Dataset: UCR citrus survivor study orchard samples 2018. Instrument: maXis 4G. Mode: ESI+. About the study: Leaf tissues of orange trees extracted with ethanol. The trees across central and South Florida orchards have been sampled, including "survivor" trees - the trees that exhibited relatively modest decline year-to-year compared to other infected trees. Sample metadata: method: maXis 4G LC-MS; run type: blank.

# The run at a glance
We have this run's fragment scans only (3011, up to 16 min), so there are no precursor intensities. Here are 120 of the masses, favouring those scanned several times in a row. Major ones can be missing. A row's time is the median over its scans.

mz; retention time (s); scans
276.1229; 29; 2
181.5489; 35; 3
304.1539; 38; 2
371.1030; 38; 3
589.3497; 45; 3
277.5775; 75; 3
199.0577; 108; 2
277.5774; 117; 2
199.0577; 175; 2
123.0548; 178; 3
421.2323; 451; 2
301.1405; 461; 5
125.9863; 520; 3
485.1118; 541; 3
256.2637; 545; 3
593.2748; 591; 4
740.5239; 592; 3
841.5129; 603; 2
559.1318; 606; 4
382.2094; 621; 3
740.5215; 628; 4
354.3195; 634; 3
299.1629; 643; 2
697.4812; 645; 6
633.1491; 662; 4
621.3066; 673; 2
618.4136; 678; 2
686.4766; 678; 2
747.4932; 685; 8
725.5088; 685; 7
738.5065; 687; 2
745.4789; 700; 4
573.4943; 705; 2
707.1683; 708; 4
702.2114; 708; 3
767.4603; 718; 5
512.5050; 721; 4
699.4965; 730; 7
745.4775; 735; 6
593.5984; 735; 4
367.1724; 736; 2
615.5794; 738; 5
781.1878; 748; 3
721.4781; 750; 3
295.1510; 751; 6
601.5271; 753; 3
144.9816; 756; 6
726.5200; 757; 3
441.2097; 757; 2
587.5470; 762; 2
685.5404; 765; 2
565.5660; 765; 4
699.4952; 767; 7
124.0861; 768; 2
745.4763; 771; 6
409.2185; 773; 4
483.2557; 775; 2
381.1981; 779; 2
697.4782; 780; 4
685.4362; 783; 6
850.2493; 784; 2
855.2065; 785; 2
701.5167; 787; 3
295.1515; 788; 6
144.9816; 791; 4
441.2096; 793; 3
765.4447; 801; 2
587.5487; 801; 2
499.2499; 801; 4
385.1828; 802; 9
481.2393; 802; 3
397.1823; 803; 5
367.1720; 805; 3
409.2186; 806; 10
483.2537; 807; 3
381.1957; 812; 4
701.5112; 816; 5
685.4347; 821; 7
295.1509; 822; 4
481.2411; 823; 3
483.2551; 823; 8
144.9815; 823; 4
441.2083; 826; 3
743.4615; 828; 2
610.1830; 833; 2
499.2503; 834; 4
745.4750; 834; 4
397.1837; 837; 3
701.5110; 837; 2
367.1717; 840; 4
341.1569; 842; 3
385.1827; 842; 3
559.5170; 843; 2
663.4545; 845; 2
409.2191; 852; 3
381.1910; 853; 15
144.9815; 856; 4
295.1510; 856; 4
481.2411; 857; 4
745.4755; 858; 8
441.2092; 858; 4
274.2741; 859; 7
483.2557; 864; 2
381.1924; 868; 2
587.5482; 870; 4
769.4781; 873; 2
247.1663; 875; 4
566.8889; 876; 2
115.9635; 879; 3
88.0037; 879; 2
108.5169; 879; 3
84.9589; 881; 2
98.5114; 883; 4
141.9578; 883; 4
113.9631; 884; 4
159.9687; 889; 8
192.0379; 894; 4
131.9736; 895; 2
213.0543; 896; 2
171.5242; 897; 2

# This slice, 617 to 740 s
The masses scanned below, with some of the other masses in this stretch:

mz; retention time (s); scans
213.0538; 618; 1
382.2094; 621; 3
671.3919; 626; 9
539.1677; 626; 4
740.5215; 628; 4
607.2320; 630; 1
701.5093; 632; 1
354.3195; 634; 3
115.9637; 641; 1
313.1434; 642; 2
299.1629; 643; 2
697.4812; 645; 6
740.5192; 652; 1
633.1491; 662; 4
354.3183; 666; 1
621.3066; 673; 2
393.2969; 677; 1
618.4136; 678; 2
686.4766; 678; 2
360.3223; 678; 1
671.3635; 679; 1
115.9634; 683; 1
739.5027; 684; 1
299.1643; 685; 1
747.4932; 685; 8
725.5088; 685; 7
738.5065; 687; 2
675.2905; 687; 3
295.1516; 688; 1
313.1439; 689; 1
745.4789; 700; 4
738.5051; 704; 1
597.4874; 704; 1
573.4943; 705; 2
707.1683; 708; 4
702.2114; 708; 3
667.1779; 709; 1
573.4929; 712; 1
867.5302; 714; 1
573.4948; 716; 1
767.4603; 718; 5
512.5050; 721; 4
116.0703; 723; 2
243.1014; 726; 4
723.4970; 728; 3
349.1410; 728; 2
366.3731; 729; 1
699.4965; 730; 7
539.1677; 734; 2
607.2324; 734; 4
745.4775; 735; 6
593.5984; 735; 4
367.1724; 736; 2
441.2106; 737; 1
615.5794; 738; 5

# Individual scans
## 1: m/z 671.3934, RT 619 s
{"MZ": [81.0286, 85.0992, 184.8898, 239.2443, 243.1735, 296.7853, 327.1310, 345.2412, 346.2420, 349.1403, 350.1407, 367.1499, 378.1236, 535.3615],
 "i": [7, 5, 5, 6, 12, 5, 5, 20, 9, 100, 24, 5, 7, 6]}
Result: Tentative composition C38H51N6O5+. Estimated probability 0.64.
Peak formulas, by exact mass:
- 349.1403 C18H17N6O2+
- 243.1735 C17H23O+

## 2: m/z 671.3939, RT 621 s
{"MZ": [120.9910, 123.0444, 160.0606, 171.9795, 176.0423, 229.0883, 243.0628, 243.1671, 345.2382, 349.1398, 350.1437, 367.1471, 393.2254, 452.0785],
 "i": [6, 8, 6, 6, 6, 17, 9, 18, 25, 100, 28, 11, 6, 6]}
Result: Tentative composition C38H51N6O5+. This scan alone may not settle the call. Estimated probability 0.72.
Peak formulas, by exact mass:
- 393.2254 C18H29N6O4+
- 367.1471 C29H19+
- 349.1398 C18H17N6O2+
- 243.0628 C10H7N6O2+
- 229.0883 C17H11N+•
- 160.0606 C6H10NO4+
- 123.0444 C7H7O2+

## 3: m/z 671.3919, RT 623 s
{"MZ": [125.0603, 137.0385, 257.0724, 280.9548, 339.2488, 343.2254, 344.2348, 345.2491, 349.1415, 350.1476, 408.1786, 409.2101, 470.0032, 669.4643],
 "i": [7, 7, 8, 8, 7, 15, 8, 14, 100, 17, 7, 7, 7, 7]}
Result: Ion C38H51N6O5+, likely [M+H]+ of C38H50N6O5; structure open. This scan alone may not settle the call. Estimated probability 0.70.
Peak formulas, by exact mass:
- 345.2491 C16H33N4O4+
- 339.2488 C16H31N6O2+
- 125.0603 C7H9O2+

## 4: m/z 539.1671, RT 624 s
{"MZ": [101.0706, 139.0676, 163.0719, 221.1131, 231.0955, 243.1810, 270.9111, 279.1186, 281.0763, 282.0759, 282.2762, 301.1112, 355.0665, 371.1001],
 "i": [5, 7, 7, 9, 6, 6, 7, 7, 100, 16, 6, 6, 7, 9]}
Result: The ion is C30H28NaO8+. This scan alone may not settle the call.

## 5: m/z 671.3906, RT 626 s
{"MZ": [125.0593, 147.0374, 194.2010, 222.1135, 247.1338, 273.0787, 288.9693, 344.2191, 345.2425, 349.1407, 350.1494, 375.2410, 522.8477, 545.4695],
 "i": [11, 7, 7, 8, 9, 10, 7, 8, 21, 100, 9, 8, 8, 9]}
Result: Ion C38H51N6O5+, likely [M+H]+ of C38H50N6O5; structure open. This scan alone may not settle the call. Estimated probability 0.70.
Peak formulas, by exact mass:
- 350.1494 C20H20N3O3+
- 349.1407 C18H17N6O2+
- 345.2425 C22H33O3+
- 344.2191 C16H30N3O5+
- 247.1338 C15H19O3+
- 222.1135 C12H16NO3+
- 125.0593 C7H9O2+

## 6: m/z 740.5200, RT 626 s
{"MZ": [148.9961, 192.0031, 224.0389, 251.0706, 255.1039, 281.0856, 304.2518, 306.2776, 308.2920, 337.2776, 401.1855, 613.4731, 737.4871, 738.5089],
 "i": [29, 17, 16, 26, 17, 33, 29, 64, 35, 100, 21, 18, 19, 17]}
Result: Tentative composition C41H75NO8P+.

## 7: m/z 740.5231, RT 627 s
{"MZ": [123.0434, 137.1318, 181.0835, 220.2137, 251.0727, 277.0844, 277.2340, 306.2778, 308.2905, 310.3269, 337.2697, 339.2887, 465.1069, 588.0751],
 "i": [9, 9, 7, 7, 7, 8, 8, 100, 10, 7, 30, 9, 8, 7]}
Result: Likely LNAPE 18:2/N-18:2, CCCCCC=CCC=CCCCCCCCC(=O)NCCOP(=O)(O)OCC(O)COC(=O)CCCCCCCC=CCC=CCCCCC or a close isomer (C41H74NO8P, [M+H]+). Estimated probability 0.74. Likely class: Glycerophospholipids.
Peak formulas, by exact mass:
- 339.2887 C21H39O3+
- 306.2778 C20H36NO+
- 137.1318 C10H17+
- 123.0434 C7H7O2+
Ranked candidates for C41H74NO8P [M+H]+:
- LNAPE 18:2/N-18:2, CCCCCC=CCC=CCCCCCCCC(=O)NCCOP(=O)(O)OCC(O)COC(=O)CCCCCCCC=CCC=CCCCCC 0.21
- CCCCCC=CCC=CCCCCCCCC(=O)NCCOP(=O)(O)OCC(O)COC(=O)CCCCCCCC=CC=CCCCCCC 0.16
- other 0.63

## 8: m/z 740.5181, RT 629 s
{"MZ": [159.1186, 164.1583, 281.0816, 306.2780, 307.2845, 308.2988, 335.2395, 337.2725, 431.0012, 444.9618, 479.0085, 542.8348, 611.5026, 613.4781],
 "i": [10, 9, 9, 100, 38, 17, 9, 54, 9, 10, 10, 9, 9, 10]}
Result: Tentatively LNAPE 18:2/N-18:2, CCCCCC=CCC=CCCCCCCCC(=O)NCCOP(=O)(O)OCC(O)COC(=O)CCCCCCCC=CCC=CCCCCC or a related isomer (C41H74NO8P, [M+H]+). Estimated probability 0.68. Likely class: Glycerophospholipids. This scan alone may not settle the call.
Peak formulas, by exact mass:
- 613.4781 C32H70O8P+
- 337.2725 C21H37O3+
- 306.2780 C20H36NO+
- 281.0816 C17H13O4+
Ranked candidates for C41H74NO8P [M+H]+:
- LNAPE 18:2/N-18:2, CCCCCC=CCC=CCCCCCCCC(=O)NCCOP(=O)(O)OCC(O)COC(=O)CCCCCCCC=CCC=CCCCCC 0.17
- CCCCCC=CCC=CCCCCCCCC(=O)NCCOP(=O)(O)OCC(O)COC(=O)CCCCCCCC=CC=CCCCCCC 0.13
- other 0.70

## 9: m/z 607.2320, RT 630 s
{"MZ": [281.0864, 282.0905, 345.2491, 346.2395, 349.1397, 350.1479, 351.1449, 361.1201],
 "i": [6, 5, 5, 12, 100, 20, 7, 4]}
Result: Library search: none. Ranked ion formulas (unconfirmed): C29H39N2O10S+ 0.10.

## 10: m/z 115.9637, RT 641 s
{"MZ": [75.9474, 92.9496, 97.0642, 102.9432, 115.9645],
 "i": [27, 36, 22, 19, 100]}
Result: Reads as inorganic or metal-containing ion. Estimated probability 0.65.

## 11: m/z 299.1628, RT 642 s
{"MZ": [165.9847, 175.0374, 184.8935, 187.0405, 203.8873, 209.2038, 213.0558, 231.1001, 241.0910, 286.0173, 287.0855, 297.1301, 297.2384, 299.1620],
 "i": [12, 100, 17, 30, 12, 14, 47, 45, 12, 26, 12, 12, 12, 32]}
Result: The ion is C19H23O3+. This scan alone may not settle the call.

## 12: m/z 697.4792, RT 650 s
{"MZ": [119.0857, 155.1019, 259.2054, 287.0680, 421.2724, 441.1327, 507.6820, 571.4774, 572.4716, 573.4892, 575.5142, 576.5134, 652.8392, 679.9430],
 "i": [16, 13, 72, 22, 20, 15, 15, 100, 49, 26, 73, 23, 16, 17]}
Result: Ion C39H70O8P+, likely [M+H]+ of C39H69O8P; structure open.

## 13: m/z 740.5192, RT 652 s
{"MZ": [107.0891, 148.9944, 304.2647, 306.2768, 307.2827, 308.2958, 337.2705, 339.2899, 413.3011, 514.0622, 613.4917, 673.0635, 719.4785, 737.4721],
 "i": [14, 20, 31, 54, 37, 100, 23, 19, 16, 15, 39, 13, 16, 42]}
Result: Tentative composition C41H75NO8P+. This scan alone may not settle the call.

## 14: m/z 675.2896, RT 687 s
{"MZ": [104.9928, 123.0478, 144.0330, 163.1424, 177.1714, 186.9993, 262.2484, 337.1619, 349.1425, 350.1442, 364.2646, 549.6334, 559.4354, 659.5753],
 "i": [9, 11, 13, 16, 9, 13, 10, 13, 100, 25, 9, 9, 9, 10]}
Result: Ion C40H44NaO8+, likely [2M+Na]+ of C20H22O4; structure open. This ion alone may not settle the call. Estimated probability 0.80.
Peak formulas, by exact mass:
- 337.1619 C16H26NaO6+

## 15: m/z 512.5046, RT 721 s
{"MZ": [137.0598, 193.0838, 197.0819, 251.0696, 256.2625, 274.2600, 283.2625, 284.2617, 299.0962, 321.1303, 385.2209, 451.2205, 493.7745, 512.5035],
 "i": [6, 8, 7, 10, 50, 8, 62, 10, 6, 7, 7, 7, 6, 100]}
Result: Tentative composition C32H66NO3+. Estimated probability 0.84.
Peak formulas, by exact mass:
- 512.5035 C32H66NO3+ (precursor)
- 283.2625 C18H35O2+
- 256.2625 C16H34NO+

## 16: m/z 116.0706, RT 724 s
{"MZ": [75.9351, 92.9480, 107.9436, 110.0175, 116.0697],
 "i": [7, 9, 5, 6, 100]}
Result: Tentative composition C5H10NO2+.

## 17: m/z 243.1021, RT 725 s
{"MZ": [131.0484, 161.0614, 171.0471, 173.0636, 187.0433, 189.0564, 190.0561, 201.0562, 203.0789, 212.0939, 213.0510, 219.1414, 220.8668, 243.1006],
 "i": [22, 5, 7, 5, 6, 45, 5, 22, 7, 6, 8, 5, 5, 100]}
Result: The ion is C15H15O3+.

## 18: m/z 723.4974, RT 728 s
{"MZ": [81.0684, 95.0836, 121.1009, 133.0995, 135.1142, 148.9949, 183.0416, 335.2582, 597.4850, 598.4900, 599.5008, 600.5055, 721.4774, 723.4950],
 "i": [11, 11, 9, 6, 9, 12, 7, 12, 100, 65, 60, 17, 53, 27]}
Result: Ion C41H72O8P+, likely [M+H]+ of C41H71O8P; structure open.

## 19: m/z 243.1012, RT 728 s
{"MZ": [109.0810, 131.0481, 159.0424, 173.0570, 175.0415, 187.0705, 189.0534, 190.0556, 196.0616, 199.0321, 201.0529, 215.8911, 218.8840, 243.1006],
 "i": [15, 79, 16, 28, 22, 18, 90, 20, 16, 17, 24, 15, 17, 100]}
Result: The ion is C15H15O3+.

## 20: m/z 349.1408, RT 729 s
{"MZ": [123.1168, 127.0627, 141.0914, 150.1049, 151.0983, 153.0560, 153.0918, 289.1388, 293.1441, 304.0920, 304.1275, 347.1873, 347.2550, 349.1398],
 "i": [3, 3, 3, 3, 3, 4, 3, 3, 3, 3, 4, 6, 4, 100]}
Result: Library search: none. No confident formula. Low-mass fragments fit 141.0914 C8H13O2+, 123.1168 C9H15+.

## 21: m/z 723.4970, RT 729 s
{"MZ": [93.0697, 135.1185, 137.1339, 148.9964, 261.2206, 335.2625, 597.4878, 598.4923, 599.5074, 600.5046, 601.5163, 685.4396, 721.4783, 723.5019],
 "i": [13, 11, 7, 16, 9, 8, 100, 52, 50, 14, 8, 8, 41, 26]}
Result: Ion C41H72O8P+, likely [M+H]+ of C41H71O8P; structure open. Estimated probability 0.88. Likely class: Glycerophospholipids.
Peak formulas, by exact mass:
- 723.5019 C41H72O8P+ (precursor)
- 601.5163 C39H69O4+
- 598.4923 C39H66O4+•
- 261.2206 C18H29O+
- 93.0697 C7H9+

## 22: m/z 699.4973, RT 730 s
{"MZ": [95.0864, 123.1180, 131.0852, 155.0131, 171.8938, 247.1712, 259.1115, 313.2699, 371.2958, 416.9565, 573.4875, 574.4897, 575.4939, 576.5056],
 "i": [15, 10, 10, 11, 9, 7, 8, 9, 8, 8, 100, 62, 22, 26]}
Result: Likely CCC=CCC=CCC=CCCCCCCCC(=O)OC(COC(=O)CCCCCCCCCCCCCCC)COP(=O)(O)OCC or a close isomer (C39H71O8P, [M+H]+). Estimated probability 0.74. Likely class: Glycerophospholipids.
Peak formulas, by exact mass:
- 573.4875 C37H65O4+
- 371.2958 C25H39O2+
- 259.1115 C19H15O+
- 131.0852 C10H11+
- 95.0864 C7H11+
Ranked candidates for C39H71O8P [M+H]+:
- CCC=CCC=CCC=CCCCCCCCC(=O)OC(COC(=O)CCCCCCCCCCCCCCC)COP(=O)(O)OCC 0.13
- CCCCC=CCC=CCCCCCCCC(=O)OC(COC(=O)CCCCCCCC=CCCCCCCC)COP(=O)(O)OCC 0.08
- CCC=CCC=CCC=CCCCCCCCCCC(=O)OC(COC(=O)CCCCCCCCCCCCC)COP(=O)(O)OCC 0.07
- CCCC=CCC=CCCCCCCCC(=O)OC(COC(=O)CCCCCCCC=CCCCCCCCC)COP(=O)(O)OCC 0.06
- CCCCCC=CCC=CCCCCCCCC(=O)OC(COC(=O)CCCCCCCC=CCCCCCC)COP(=O)(O)OCC 0.06
- other 0.60

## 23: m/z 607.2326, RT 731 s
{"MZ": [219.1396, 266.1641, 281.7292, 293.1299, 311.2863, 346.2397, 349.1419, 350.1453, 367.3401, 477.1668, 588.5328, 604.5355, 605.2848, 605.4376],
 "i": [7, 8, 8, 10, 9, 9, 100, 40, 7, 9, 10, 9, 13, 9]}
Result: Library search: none. No confident formula.

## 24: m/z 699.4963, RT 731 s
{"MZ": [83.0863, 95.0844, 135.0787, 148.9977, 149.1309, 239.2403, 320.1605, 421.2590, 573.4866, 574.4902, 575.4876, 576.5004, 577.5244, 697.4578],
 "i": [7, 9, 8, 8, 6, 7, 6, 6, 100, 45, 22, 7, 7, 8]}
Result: Ion C39H72O8P+, likely [M+H]+ of C39H71O8P; structure open. Estimated probability 0.74. Likely class: Glycerophospholipids.
Peak formulas, by exact mass:
- 573.4866 C37H65O4+
- 83.0863 C6H11+
Ranked candidates for C39H71O8P [M+H]+:
- CCC=CCC=CCC=CCCCCCCCC(=O)OC(COC(=O)CCCCCCCCCCCCCCC)COP(=O)(O)OCC 0.11
- CCCCC=CCC=CCCCCCCCC(=O)OC(COC(=O)CCCCCCCC=CCCCCCCC)COP(=O)(O)OCC 0.10
- CCCCCC=CCC=CCCCCCCCC(=O)OC(COC(=O)CCCCCCCC=CCCCCCC)COP(=O)(O)OCC 0.07
- CCCCCC=CCCCCCCCC(=O)OCC(COP(=O)(O)OCC)OC(=O)CCCCCCCC=CCC=CCCCCCC 0.05
- CCC=CCC=CCC=CCCCCCCCCCC(=O)OC(COC(=O)CCCCCCCCCCCCC)COP(=O)(O)OCC 0.05
- other 0.62

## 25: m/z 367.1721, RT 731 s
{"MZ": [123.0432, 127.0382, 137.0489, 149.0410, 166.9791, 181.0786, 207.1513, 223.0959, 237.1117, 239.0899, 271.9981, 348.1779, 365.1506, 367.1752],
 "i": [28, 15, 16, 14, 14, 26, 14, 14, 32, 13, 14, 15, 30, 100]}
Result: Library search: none. No confident formula.

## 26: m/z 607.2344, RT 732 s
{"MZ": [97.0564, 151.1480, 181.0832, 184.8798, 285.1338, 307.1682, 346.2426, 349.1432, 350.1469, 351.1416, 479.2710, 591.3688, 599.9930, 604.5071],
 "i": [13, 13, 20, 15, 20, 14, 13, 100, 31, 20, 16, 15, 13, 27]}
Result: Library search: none. No confident formula. Low-mass fragments fit 151.1480 C11H19+.

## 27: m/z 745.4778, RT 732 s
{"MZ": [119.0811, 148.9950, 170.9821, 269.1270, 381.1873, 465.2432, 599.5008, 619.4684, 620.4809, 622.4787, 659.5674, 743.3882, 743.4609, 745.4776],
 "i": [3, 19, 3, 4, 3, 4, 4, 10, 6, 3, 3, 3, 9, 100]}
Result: The ion is C41H71NaO8P+. This ion alone may not settle the call.

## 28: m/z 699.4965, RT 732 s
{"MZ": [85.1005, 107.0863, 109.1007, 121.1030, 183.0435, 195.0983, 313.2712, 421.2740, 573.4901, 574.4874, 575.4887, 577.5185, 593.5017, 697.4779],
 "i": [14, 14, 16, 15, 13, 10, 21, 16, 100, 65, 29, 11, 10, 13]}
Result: Ion C39H72O8P+, likely [M+H]+ of C39H71O8P; structure open. Estimated probability 0.74. Likely class: Glycerophospholipids.
Peak formulas, by exact mass:
- 577.5185 C37H69O4+
- 573.4901 C37H65O4+
- 183.0435 C12H7O2+
- 109.1007 C8H13+
- 107.0863 C8H11+
- 85.1005 C6H13+
Ranked candidates for C39H71O8P [M+H]+:
- CCC=CCC=CCC=CCCCCCCCC(=O)OC(COC(=O)CCCCCCCCCCCCCCC)COP(=O)(O)OCC 0.13
- CCCCC=CCC=CCCCCCCCC(=O)OC(COC(=O)CCCCCCCC=CCCCCCCC)COP(=O)(O)OCC 0.08
- CCCC=CCC=CCCCCCCCC(=O)OC(COC(=O)CCCCCCCC=CCCCCCCCC)COP(=O)(O)OCC 0.07
- CCCC=CCCCCCCCC(=O)OCC(COP(=O)(O)OCC)OC(=O)CCCCCCCCCC=CCC=CCCCCCC 0.06
- CCCCCC=CCC=CCC=CCCCCCCCCC(=O)OC(COC(=O)CCCCCCCCCCC)COP(=O)(O)OCC 0.06
- other 0.60

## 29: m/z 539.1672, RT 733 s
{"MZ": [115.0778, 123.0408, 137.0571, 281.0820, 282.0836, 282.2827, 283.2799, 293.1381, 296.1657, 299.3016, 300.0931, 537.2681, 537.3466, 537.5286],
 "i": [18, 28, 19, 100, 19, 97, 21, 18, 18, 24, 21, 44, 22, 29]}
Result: Tentative composition C30H28NaO8+. This scan alone may not settle the call. Much of the strong signal is not assigned to this ion.

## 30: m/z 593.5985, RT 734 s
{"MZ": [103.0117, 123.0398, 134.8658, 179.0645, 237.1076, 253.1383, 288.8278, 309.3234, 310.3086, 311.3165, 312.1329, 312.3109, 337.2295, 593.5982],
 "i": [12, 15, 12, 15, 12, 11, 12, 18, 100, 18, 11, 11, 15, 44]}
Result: Tentative composition C38H77N2O2+.

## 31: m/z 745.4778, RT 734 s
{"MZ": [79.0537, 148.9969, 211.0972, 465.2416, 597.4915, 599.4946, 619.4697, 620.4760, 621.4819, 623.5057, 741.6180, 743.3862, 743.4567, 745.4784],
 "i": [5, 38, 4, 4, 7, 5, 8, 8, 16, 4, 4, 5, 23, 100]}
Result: Ion C41H71NaO8P+, likely [M+Na]+ of C41H71O8P; structure open. Estimated probability 0.76. Likely class: Glycerophospholipids. This ion alone may not settle the call.
Peak formulas, by exact mass:
- 745.4784 C41H71NaO8P+ (precursor)
- 621.4819 C39H66NaO4+
- 465.2416 C25H38O6P+
- 211.0972 C11H15O4+
- 148.9969 C2H7NaO4P+
- 79.0537 C6H7+

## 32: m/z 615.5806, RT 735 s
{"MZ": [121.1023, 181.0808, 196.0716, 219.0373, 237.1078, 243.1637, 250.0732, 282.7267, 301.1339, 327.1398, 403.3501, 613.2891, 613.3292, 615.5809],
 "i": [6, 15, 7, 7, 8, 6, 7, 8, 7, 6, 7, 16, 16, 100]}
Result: Tentative composition C38H76N2NaO2+. This ion alone may not settle the call.

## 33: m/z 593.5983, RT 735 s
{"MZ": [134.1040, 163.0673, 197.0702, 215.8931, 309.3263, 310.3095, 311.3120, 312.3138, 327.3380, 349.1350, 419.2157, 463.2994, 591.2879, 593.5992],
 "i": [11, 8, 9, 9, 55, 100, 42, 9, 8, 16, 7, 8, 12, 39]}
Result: Tentatively CCCCCCCCCCCCCCCCCC(=O)NCCNC(=O)CCCCCCCCCCCCCCCCC or a related isomer (C38H76N2O2, [M+H]+). Estimated probability 0.51. Likely class: Fatty Acyls.
Peak formulas, by exact mass:
- 593.5992 C38H77N2O2+ (precursor)
- 327.3380 C20H43N2O+
- 310.3095 C20H40NO+
- 309.3263 C20H41N2+

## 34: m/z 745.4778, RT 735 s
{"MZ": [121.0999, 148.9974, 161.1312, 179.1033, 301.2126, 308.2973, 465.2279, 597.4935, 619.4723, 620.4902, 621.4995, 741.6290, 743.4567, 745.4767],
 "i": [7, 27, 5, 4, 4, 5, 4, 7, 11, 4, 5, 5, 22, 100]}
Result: Tentative composition C41H71NaO8P+. This scan alone may not settle the call.

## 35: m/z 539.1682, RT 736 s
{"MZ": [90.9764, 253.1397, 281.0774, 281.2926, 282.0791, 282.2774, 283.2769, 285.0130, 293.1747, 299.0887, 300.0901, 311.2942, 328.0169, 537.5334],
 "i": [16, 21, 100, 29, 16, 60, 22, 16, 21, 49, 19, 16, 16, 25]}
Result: Tentative composition C30H28NaO8+.

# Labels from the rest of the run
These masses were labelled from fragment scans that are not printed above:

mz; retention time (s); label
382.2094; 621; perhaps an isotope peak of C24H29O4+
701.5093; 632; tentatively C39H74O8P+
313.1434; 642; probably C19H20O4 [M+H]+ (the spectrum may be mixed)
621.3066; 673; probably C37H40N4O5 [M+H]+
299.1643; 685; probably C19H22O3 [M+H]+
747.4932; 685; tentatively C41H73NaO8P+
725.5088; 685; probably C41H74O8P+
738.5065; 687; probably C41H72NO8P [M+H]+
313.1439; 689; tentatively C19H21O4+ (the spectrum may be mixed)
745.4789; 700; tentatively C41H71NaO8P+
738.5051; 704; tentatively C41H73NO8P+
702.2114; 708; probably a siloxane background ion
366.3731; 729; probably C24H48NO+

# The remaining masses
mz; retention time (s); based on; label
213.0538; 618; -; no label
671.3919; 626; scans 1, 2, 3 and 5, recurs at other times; probably C38H50N6O5 [M+H]+ (perhaps background, or a peak's tail)
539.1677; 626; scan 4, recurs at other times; probably C30H28NaO8+ (perhaps background, or a peak's tail)
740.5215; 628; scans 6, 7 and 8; likely LNAPE 18:2/N-18:2 or an isomer, C41H74NO8P [M+H]+
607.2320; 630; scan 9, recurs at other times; no label (perhaps background, or a peak's tail)
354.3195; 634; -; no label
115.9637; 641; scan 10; probably an inorganic or metal-containing ion
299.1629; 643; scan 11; probably C19H23O3+
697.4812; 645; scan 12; probably C39H69O8P [M+H]+
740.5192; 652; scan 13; tentatively C41H75NO8P+
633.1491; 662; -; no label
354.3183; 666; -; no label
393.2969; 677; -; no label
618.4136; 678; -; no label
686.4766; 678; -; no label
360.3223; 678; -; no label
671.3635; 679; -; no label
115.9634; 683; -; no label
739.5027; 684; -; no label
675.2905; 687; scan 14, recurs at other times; probably C20H22O4 [2M+Na]+ (perhaps background, or a peak's tail)
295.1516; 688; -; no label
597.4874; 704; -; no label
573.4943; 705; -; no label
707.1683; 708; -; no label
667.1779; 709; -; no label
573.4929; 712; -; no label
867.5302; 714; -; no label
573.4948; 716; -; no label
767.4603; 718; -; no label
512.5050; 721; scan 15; tentatively C32H66NO3+
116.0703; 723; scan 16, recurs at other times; tentatively C5H10NO2+ (perhaps background, or a peak's tail)
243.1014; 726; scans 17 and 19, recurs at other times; probably C15H15O3+ (perhaps background, or a peak's tail)
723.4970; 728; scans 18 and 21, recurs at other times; probably C41H71O8P [M+H]+ (perhaps background, or a peak's tail)
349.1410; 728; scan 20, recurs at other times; no label (perhaps background, or a peak's tail)
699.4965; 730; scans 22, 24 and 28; likely CCC=CCC=CCC=CCCCCCCCC(=O)OC(COC(=O)CCCCCCCCCCCCCCC)COP(=O)(O)OCC or an isomer, C39H71O8P [M+H]+
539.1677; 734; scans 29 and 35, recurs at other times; tentatively C30H28NaO8+ (the spectrum may be mixed) (perhaps background, or a peak's tail)
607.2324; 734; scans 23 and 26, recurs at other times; no label (perhaps background, or a peak's tail)
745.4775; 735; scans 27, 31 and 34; probably C41H71O8P [M+Na]+
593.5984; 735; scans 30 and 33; tentatively CCCCCCCCCCCCCCCCCC(=O)NCCNC(=O)CCCCCCCCCCCCCCCCC or an isomer, C38H76N2O2 [M+H]+, usually a lab contaminant
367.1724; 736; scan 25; no label
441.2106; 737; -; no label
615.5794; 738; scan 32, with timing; probably [M+Na]+ of the molecule that gives 593.5984 (C38H76N2O2), usually a lab contaminant

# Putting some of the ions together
- At 735 s, 2 masses probably come from one molecule, tentatively CCCCCCCCCCCCCCCCCC(=O)NCCNC(=O)CCCCCCCCCCCCCCCCC or an isomer (C38H76N2O2), usually a lab contaminant: 593.5984 [M+H]+ and 615.5794 [M+Na]+.